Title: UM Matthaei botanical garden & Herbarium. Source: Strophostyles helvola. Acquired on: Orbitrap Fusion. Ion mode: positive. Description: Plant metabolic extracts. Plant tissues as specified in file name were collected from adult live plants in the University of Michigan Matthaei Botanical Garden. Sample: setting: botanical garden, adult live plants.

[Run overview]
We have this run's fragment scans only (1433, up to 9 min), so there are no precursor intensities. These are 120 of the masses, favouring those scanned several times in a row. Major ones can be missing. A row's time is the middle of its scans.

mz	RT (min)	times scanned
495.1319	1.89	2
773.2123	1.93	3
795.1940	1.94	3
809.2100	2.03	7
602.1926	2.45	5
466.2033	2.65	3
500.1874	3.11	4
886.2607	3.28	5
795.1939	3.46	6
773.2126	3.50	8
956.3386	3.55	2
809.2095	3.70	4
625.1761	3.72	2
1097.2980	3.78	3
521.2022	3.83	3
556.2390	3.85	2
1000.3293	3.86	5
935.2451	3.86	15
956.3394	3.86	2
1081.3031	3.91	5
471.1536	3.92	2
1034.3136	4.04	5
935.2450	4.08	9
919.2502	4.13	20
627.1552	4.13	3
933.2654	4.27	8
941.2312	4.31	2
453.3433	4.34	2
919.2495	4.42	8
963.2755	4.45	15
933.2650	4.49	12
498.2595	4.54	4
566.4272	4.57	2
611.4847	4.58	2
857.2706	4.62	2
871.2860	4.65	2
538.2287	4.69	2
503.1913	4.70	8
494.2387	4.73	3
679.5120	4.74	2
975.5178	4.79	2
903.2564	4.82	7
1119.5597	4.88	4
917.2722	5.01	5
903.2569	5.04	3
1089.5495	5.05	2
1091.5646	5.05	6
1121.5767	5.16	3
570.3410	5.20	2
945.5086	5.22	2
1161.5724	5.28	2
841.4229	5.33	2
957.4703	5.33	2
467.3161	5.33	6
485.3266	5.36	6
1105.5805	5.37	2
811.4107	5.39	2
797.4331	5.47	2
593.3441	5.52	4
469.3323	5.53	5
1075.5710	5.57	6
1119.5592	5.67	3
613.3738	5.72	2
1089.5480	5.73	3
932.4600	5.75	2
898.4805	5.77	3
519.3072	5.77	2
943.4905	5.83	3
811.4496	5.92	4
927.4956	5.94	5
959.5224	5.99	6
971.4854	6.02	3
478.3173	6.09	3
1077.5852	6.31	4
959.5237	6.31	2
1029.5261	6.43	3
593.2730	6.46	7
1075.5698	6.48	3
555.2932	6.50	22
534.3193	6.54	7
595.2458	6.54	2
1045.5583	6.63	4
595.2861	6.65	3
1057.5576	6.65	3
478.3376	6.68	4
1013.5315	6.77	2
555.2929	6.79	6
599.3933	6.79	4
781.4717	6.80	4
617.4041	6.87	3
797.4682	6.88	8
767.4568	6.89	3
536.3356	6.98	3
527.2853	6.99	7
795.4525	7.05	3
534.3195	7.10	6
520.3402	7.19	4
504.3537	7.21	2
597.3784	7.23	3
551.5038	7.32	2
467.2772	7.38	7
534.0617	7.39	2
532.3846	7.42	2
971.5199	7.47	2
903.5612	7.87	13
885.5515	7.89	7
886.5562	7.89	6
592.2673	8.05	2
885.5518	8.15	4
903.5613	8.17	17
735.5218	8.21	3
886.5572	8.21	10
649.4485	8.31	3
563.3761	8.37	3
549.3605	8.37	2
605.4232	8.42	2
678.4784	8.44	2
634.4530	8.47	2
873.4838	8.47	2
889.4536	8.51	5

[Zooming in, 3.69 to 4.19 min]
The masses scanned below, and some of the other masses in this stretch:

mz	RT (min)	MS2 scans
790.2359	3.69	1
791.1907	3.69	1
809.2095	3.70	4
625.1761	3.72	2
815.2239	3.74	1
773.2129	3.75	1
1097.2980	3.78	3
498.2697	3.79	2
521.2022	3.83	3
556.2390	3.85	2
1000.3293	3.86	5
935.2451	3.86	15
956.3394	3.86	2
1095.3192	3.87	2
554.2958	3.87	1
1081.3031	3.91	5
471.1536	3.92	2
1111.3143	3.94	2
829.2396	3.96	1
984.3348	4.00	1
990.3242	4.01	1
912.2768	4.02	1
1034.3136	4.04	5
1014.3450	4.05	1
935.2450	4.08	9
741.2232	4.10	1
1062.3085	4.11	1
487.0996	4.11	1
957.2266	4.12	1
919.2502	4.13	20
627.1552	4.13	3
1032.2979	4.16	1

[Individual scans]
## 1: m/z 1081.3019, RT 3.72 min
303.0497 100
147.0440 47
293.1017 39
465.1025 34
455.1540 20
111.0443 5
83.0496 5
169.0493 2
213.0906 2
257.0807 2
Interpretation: [M+H]+ of C48H56O28; a weak lead is CC1OC(OCC2OC(Oc3c(-c4ccc(O)c(O)c4)oc4cc(OC5OC(CO)C(O)C(O)C5O)cc(O)c4c3=O)C(OC3OC(COC(=O)C=Cc4ccc(O)cc4)C(O)C(O)C3O)C(O)C2O)C(O)C(O)C1O or something close to it.
Assigned peaks: 465.1025 C21H21O12+ | 455.1540 C21H27O11+ | 303.0497 C15H11O7+ | 293.1017 C15H17O6+ | 147.0440 C9H7O2+ | 111.0443 C6H7O2+ | 83.0496 C5H7O+

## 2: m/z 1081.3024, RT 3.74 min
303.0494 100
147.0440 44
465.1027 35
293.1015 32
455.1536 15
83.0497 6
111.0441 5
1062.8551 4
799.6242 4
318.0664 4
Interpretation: [M+H]+ of C48H56O28; a weak lead is CC1OC(OCC2OC(Oc3c(-c4ccc(O)c(O)c4)oc4cc(OC5OC(CO)C(O)C(O)C5O)cc(O)c4c3=O)C(OC3OC(COC(=O)C=Cc4ccc(O)cc4)C(O)C(O)C3O)C(O)C2O)C(O)C(O)C1O or something close to it.
Assigned peaks: 465.1027 C21H21O12+ | 455.1536 C21H27O11+ | 303.0494 C15H11O7+ | 293.1015 C15H17O6+ | 147.0440 C9H7O2+ | 111.0441 C6H7O2+ | 83.0497 C5H7O+

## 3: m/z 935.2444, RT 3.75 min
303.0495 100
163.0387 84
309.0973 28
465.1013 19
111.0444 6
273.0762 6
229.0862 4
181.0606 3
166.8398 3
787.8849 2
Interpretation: The ion is C42H47O24+.
Assigned peaks: 309.0973 C15H17O7+ | 303.0495 C15H11O7+ | 273.0762 C15H13O5+ | 163.0387 C9H7O3+ | 111.0444 C6H7O2+

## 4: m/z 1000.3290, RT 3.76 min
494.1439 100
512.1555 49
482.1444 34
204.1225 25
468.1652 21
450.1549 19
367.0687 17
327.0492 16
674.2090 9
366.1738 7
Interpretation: Best ion formula, uncertain: C44H58NO25+.
Assigned peaks: 674.2090 C32H36NO15+ | 512.1555 C26H26NO10+ | 494.1439 C26H24NO9+ | 482.1444 C25H24NO9+ | 468.1652 C25H26NO8+ | 450.1549 C25H24NO7+ | 367.0687 C19H13NO7+• | 327.0492 C17H11O7+ | 204.1225 C9H18NO4+

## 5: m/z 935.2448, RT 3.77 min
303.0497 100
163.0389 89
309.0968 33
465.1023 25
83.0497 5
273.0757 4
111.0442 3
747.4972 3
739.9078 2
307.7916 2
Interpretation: The ion is C42H47O24+.
Assigned peaks: 465.1023 C21H21O12+ | 309.0968 C15H17O7+ | 303.0497 C15H11O7+ | 273.0757 C15H13O5+ | 163.0389 C9H7O3+ | 83.0497 C5H7O+

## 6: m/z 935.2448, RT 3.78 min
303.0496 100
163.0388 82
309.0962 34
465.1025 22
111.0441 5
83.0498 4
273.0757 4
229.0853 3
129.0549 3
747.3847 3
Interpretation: The ion is C42H47O24+. Class: Flavonoids.
Assigned peaks: 465.1025 C21H21O12+ | 309.0962 C15H17O7+ | 303.0496 C15H11O7+ | 273.0757 C15H13O5+ | 163.0388 C9H7O3+ | 111.0441 C6H7O2+ | 83.0498 C5H7O+

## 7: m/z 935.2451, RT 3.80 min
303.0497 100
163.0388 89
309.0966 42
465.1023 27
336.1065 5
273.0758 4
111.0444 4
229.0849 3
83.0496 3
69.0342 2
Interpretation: The ion is C42H47O24+. Class: Flavonoids.
Assigned peaks: 465.1023 C21H21O12+ | 309.0966 C15H17O7+ | 303.0497 C15H11O7+ | 273.0758 C15H13O5+ | 163.0388 C9H7O3+

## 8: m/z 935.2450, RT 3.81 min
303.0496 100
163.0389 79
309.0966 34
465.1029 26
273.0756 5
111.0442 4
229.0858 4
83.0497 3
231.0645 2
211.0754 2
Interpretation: The ion is C42H47O24+. Class: Flavonoids.
Assigned peaks: 465.1029 C21H21O12+ | 309.0966 C15H17O7+ | 303.0496 C15H11O7+ | 273.0756 C15H13O5+ | 163.0389 C9H7O3+ | 111.0442 C6H7O2+

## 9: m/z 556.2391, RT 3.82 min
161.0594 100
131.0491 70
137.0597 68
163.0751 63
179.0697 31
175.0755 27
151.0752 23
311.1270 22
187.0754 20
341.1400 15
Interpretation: [M+NH4]+ of C26H34O12; a weak lead is COc1cc(C(OC2OC(CO)C(O)C(O)C2O)C(CO)Oc2ccc(C=CCO)cc2OC)ccc1O or something close to it.
Assigned peaks: 187.0754 C12H11O2+ | 179.0697 C10H11O3+ | 175.0755 C11H11O2+ | 163.0751 C10H11O2+ | 161.0594 C10H9O2+ | 151.0752 C9H11O2+ | 137.0597 C8H9O2+ | 131.0491 C9H7O+

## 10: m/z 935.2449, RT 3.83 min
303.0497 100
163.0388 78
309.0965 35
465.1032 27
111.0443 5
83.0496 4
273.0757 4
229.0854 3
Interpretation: The ion is C42H47O24+. Class: Flavonoids.
Assigned peaks: 465.1032 C21H21O12+ | 309.0965 C15H17O7+ | 303.0497 C15H11O7+ | 163.0388 C9H7O3+ | 111.0443 C6H7O2+

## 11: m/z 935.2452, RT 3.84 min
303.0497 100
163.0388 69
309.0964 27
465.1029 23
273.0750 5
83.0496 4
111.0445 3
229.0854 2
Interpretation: The ion is C42H47O24+.
Assigned peaks: 465.1029 C21H21O12+ | 309.0964 C15H17O7+ | 303.0497 C15H11O7+ | 273.0750 C15H13O5+ | 163.0388 C9H7O3+ | 83.0496 C5H7O+

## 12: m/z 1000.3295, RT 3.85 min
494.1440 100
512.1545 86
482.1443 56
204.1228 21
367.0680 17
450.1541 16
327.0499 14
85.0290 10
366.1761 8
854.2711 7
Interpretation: Best ion formula, uncertain: C44H58NO25+.
Assigned peaks: 854.2711 C38H48NO21+ (C6H10O4 lost) | 512.1545 C26H26NO10+ | 494.1440 C26H24NO9+ | 482.1443 C25H24NO9+ | 450.1541 C25H24NO7+ | 367.0680 C19H13NO7+• | 366.1761 C15H28NO9+ | 327.0499 C17H11O7+ | 204.1228 C9H18NO4+ | 85.0290 C4H5O2+

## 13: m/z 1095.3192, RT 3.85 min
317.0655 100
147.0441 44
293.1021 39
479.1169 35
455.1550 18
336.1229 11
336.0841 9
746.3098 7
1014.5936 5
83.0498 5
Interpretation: Ion C49H59O28+, likely [M+H]+ of C49H58O28; structure open.
Assigned peaks: 455.1550 C21H27O11+ | 317.0655 C16H13O7+ | 293.1021 C15H17O6+ | 147.0441 C9H7O2+ | 83.0498 C5H7O+

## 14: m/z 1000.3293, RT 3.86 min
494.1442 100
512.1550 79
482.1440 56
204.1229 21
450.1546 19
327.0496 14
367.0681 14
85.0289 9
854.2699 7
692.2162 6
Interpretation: Best ion formula, uncertain: C44H58NO25+.
Assigned peaks: 512.1550 C26H26NO10+ | 494.1442 C26H24NO9+ | 482.1440 C25H24NO9+ | 450.1546 C25H24NO7+ | 367.0681 C19H13NO7+• | 327.0496 C17H11O7+ | 204.1229 C9H18NO4+ | 85.0289 C4H5O2+

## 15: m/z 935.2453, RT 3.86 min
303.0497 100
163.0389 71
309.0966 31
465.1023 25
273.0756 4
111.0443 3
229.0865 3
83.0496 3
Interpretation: The ion is C42H47O24+. Class: Flavonoids.
Assigned peaks: 465.1023 C21H21O12+ | 309.0966 C15H17O7+ | 303.0497 C15H11O7+ | 273.0756 C15H13O5+ | 163.0389 C9H7O3+

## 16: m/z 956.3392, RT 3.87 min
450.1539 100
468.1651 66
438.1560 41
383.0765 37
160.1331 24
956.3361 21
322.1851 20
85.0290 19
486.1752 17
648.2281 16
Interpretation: Fragments with one fitting formula: 160.1331 C8H18NO2+, 85.0290 C4H5O2+.

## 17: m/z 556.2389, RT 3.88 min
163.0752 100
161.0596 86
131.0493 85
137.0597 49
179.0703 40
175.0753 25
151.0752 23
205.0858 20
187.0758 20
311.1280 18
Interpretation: [M+NH4]+ of C26H34O12; a weak lead is COc1cc(C(OC2OC(CO)C(O)C(O)C2O)C(CO)Oc2ccc(C=CCO)cc2OC)ccc1O or something close to it.
Assigned peaks: 205.0858 C12H13O3+ | 187.0758 C12H11O2+ | 179.0703 C10H11O3+ | 175.0753 C11H11O2+ | 163.0752 C10H11O2+ | 161.0596 C10H9O2+ | 151.0752 C9H11O2+ | 137.0597 C8H9O2+ | 131.0493 C9H7O+

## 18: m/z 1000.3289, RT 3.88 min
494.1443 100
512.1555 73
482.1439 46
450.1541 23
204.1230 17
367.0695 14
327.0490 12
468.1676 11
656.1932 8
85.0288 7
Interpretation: Best ion formula, uncertain: C44H58NO25+.
Assigned peaks: 512.1555 C26H26NO10+ | 494.1443 C26H24NO9+ | 482.1439 C25H24NO9+ | 450.1541 C25H24NO7+ | 367.0695 C19H13NO7+• | 327.0490 C17H11O7+ | 204.1230 C9H18NO4+ | 85.0288 C4H5O2+

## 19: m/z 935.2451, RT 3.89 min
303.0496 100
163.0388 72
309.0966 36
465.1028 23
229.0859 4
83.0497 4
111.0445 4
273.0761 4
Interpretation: The ion is C42H47O24+.
Assigned peaks: 465.1028 C21H21O12+ | 309.0966 C15H17O7+ | 303.0496 C15H11O7+ | 163.0388 C9H7O3+

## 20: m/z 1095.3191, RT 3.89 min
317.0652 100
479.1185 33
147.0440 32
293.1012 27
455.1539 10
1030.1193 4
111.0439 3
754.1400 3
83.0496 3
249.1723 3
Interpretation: Ion C49H59O28+, likely [M+H]+ of C49H58O28; structure open.
Assigned peaks: 479.1185 C22H23O12+ | 455.1539 C21H27O11+ | 317.0652 C16H13O7+ | 293.1012 C15H17O6+ | 147.0440 C9H7O2+

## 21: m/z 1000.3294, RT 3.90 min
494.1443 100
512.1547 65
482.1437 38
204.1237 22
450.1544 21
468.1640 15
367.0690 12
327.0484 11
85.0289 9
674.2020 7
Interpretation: Best ion formula, uncertain: C44H58NO25+.
Assigned peaks: 512.1547 C26H26NO10+ | 494.1443 C26H24NO9+ | 482.1437 C25H24NO9+ | 468.1640 C25H26NO8+ | 450.1544 C25H24NO7+ | 367.0690 C19H13NO7+• | 204.1237 C9H18NO4+ | 85.0289 C4H5O2+

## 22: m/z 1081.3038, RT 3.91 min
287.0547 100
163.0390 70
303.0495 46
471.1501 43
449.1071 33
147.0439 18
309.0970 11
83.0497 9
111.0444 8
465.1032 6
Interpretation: [M+H]+ of C48H56O28; a weak lead is CC1OC(OCC2OC(Oc3c(-c4ccc(O)c(O)c4)oc4cc(OC5OC(CO)C(O)C(O)C5O)cc(O)c4c3=O)C(OC3OC(COC(=O)C=Cc4ccc(O)cc4)C(O)C(O)C3O)C(O)C2O)C(O)C(O)C1O or something close to it.
Assigned peaks: 471.1501 C21H27O12+ | 465.1032 C21H21O12+ | 449.1071 C21H21O11+ | 309.0970 C15H17O7+ | 303.0495 C15H11O7+ | 287.0547 C15H11O6+ | 163.0390 C9H7O3+ | 147.0439 C9H7O2+ | 111.0444 C6H7O2+ | 83.0497 C5H7O+
Candidates for C48H56O28 [M+H]+, with the chance of each: CC1OC(OCC2OC(Oc3c(-c4ccc(O)c(O)c4)oc4cc(OC5OC(CO)C(O)C(O)C5O)cc(O)c4c3=O)C(OC3OC(COC(=O)C=Cc4ccc(O)cc4)C(O)C(O)C3O)C(O)C2O)C(O)C(O)C1O 8% | CC1OC(Oc2cc(O)c3c(=O)c(OC4OC(COC5OC(C)C(OC(=O)C=Cc6ccc(O)c(O)c6)C(OC6OC(CO)C(O)C(O)C6O)C5O)C(O)C(O)C4O)c(-c4ccc(O)c(O)c4)oc3c2)C(O)C(O)C1O (in silico) 5% | other 87%

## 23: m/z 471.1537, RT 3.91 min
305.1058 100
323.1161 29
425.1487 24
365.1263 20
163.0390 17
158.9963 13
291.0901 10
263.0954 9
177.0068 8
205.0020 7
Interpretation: Probably not a sample metabolite as such: iron adduct ion, FeC18H31N4O7+.

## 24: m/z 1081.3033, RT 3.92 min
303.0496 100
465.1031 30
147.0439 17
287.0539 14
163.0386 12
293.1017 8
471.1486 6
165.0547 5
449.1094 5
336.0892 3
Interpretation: [M+H]+ of C48H56O28; a weak lead is CC1OC(OCC2OC(Oc3c(-c4ccc(O)c(O)c4)oc4cc(OC5OC(CO)C(O)C(O)C5O)cc(O)c4c3=O)C(OC3OC(COC(=O)C=Cc4ccc(O)cc4)C(O)C(O)C3O)C(O)C2O)C(O)C(O)C1O or something close to it. Class: Flavonoids.
Assigned peaks: 471.1486 C21H27O12+ | 465.1031 C21H21O12+ | 449.1094 C21H21O11+ | 303.0496 C15H11O7+ | 293.1017 C15H17O6+ | 165.0547 C9H9O3+ | 163.0386 C9H7O3+ | 147.0439 C9H7O2+

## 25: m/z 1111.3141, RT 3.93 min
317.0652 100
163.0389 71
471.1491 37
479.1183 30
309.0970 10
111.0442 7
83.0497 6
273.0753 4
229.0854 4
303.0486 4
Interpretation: The ion is C49H59O29+. This scan alone may not settle the call.
Assigned peaks: 479.1183 C22H23O12+ | 471.1491 C21H27O12+ | 317.0652 C16H13O7+ | 309.0970 C15H17O7+ | 273.0753 C15H13O5+ | 229.0854 C14H13O3+ | 163.0389 C9H7O3+ | 111.0442 C6H7O2+ | 83.0497 C5H7O+

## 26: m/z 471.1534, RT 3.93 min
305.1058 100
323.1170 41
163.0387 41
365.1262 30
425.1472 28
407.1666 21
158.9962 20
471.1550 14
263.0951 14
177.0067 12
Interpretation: Probably not a sample metabolite as such: iron adduct ion, FeC18H31N4O7+.

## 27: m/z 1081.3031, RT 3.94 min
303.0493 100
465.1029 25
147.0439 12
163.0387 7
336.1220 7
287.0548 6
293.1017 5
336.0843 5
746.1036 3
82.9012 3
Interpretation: [M+H]+ of C48H56O28; a weak lead is CC1OC(OCC2OC(Oc3c(-c4ccc(O)c(O)c4)oc4cc(OC5OC(CO)C(O)C(O)C5O)cc(O)c4c3=O)C(OC3OC(COC(=O)C=Cc4ccc(O)cc4)C(O)C(O)C3O)C(O)C2O)C(O)C(O)C1O or something close to it.
Assigned peaks: 465.1029 C21H21O12+ | 303.0493 C15H11O7+ | 293.1017 C15H17O6+ | 287.0548 C15H11O6+ | 163.0387 C9H7O3+ | 147.0439 C9H7O2+

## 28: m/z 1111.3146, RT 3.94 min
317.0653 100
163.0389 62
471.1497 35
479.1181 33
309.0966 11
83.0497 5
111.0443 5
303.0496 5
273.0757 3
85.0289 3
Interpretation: The ion is C49H59O29+. This scan alone may not settle the call.
Assigned peaks: 479.1181 C22H23O12+ | 471.1497 C21H27O12+ | 317.0653 C16H13O7+ | 309.0966 C15H17O7+ | 303.0496 C15H11O7+ | 163.0389 C9H7O3+ | 111.0443 C6H7O2+ | 83.0497 C5H7O+

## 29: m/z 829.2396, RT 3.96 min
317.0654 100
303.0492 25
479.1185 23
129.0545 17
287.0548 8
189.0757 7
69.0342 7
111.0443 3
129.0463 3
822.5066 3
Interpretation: Ion C36H45O22+, likely [M+H]+ of C36H44O22; structure open. Class: Flavonoids.
Assigned peaks: 479.1185 C22H23O12+ | 317.0654 C16H13O7+ | 303.0492 C15H11O7+ | 287.0548 C15H11O6+ | 189.0757 C8H13O5+ | 129.0545 C6H9O3+ | 69.0342 C4H5O+
Candidates for C36H44O22 [M+H]+, with the chance of each: COc1cc(-c2oc3cc(OC4OC(CO)C(O)C(O)C4O)cc(O)c3c(=O)c2OC2OC(COC3OC(C)C(OC(C)=O)C(O)C3O)C(O)C(O)C2O)ccc1O (in silico) 17% | COc1cc(-c2oc3cc(O)cc(O)c3c(=O)c2OC2OC(COC3OC(CO)C(O)C(O)C3O)C(O)C(O)C2OC2OC(C)C(OC(C)=O)C(O)C2O)ccc1O 3% | other 80%

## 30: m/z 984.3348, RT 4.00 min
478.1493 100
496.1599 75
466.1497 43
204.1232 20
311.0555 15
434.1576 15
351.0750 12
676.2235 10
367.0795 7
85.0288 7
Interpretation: Fragments with one fitting formula: 85.0288 C4H5O2+.

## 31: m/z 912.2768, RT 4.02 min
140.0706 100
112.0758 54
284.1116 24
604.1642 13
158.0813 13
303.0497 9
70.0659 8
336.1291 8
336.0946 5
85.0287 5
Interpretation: Fragments with one fitting formula: 158.0813 C7H12NO3+, 140.0706 C7H10NO2+, 112.0758 C6H10NO+, 85.0287 C4H5O2+.

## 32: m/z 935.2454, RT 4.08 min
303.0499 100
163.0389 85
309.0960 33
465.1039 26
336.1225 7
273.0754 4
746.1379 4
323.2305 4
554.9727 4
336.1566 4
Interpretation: Ion C42H47O24+, likely [M+H]+ of C42H46O24; structure open.
Assigned peaks: 465.1039 C21H21O12+ | 309.0960 C15H17O7+ | 303.0499 C15H11O7+ | 273.0754 C15H13O5+ | 163.0389 C9H7O3+
Candidates for C42H46O24 [M+H]+, with the chance of each: CC1OC(OCC2OC(Oc3c(-c4ccc(O)c(O)c4)oc4cc(OC5OC(CO)C(O)C(O)C5O)cc(O)c4c3=O)C(O)C(O)C2O)C(O)C(O)C1OC(=O)C=Cc1ccc(O)c(O)c1 (in silico) 7% | CC1OC(Oc2c(-c3ccc(O)c(O)c3)oc3cc(OC4OC(CO)C(O)C(O)C4O)cc(O)c3c2=O)C(OC2OC(COC(=O)C=Cc3ccc(O)c(O)c3)C(O)C(O)C2O)C(O)C1O (in silico) 3% | other 90%

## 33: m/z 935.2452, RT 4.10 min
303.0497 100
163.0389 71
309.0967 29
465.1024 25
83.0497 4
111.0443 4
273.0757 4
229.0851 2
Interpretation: The ion is C42H47O24+. Class: Flavonoids.
Assigned peaks: 465.1024 C21H21O12+ | 309.0967 C15H17O7+ | 303.0497 C15H11O7+ | 163.0389 C9H7O3+ | 83.0497 C5H7O+

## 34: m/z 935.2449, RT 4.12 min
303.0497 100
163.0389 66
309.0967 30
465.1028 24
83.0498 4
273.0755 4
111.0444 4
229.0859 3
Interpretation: The ion is C42H47O24+.
Assigned peaks: 465.1028 C21H21O12+ | 309.0967 C15H17O7+ | 303.0497 C15H11O7+ | 163.0389 C9H7O3+

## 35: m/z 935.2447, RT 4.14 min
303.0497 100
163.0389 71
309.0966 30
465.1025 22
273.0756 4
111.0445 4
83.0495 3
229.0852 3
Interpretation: The ion is C42H47O24+. Class: Flavonoids.
Assigned peaks: 465.1025 C21H21O12+ | 309.0966 C15H17O7+ | 303.0497 C15H11O7+ | 163.0389 C9H7O3+

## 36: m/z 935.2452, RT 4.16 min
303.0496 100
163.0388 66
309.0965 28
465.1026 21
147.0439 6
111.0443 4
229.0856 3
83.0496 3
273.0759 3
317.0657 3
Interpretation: The ion is C42H47O24+.
Assigned peaks: 465.1026 C21H21O12+ | 309.0965 C15H17O7+ | 303.0496 C15H11O7+ | 163.0388 C9H7O3+ | 147.0439 C9H7O2+

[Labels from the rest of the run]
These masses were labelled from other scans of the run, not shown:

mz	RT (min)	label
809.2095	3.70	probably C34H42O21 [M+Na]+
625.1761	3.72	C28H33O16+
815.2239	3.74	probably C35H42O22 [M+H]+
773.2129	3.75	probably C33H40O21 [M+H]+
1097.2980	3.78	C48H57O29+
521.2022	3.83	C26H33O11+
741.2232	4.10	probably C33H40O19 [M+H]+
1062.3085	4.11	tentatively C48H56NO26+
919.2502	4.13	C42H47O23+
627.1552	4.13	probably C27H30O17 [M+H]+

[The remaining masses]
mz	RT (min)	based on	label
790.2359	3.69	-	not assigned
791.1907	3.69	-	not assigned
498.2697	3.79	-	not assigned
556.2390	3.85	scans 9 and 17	tentatively COc1cc(C(OC2OC(CO)C(O)C(O)C2O)C(CO)Oc2ccc(C=CCO)cc2OC)ccc1O or an isomer, C26H34O12 [M+NH4]+
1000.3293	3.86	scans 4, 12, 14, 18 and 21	tentatively C44H58NO25+
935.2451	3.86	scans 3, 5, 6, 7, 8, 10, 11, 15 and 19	C42H47O24+
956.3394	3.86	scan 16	not assigned
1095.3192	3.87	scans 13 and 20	probably C49H58O28 [M+H]+
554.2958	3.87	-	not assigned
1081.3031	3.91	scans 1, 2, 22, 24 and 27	tentatively CC1OC(OCC2OC(Oc3c(-c4ccc(O)c(O)c4)oc4cc(OC5OC(CO)C(O)C(O)C5O)cc(O)c4c3=O)C(OC3OC(COC(=O)C=Cc4ccc(O)cc4)C(O)C(O)C3O)C(O)C2O)C(O)C(O)C1O or an isomer, C48H56O28 [M+H]+
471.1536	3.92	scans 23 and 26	probably an iron adduct ion
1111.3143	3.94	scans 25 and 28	probably C49H59O29+
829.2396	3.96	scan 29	probably C36H44O22 [M+H]+
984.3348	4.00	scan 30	not assigned
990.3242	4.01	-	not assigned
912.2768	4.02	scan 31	not assigned
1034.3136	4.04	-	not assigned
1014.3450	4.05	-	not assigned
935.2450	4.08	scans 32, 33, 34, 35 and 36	probably C42H46O24 [M+H]+
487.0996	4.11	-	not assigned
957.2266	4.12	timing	probably [M+Na]+ of the molecule that gives 935.2450 (C42H46O24)
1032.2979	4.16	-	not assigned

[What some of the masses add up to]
- At 4.08 min, 2 masses probably come from one molecule, C42H46O24: 935.2450 [M+H]+ and 957.2266 [M+Na]+.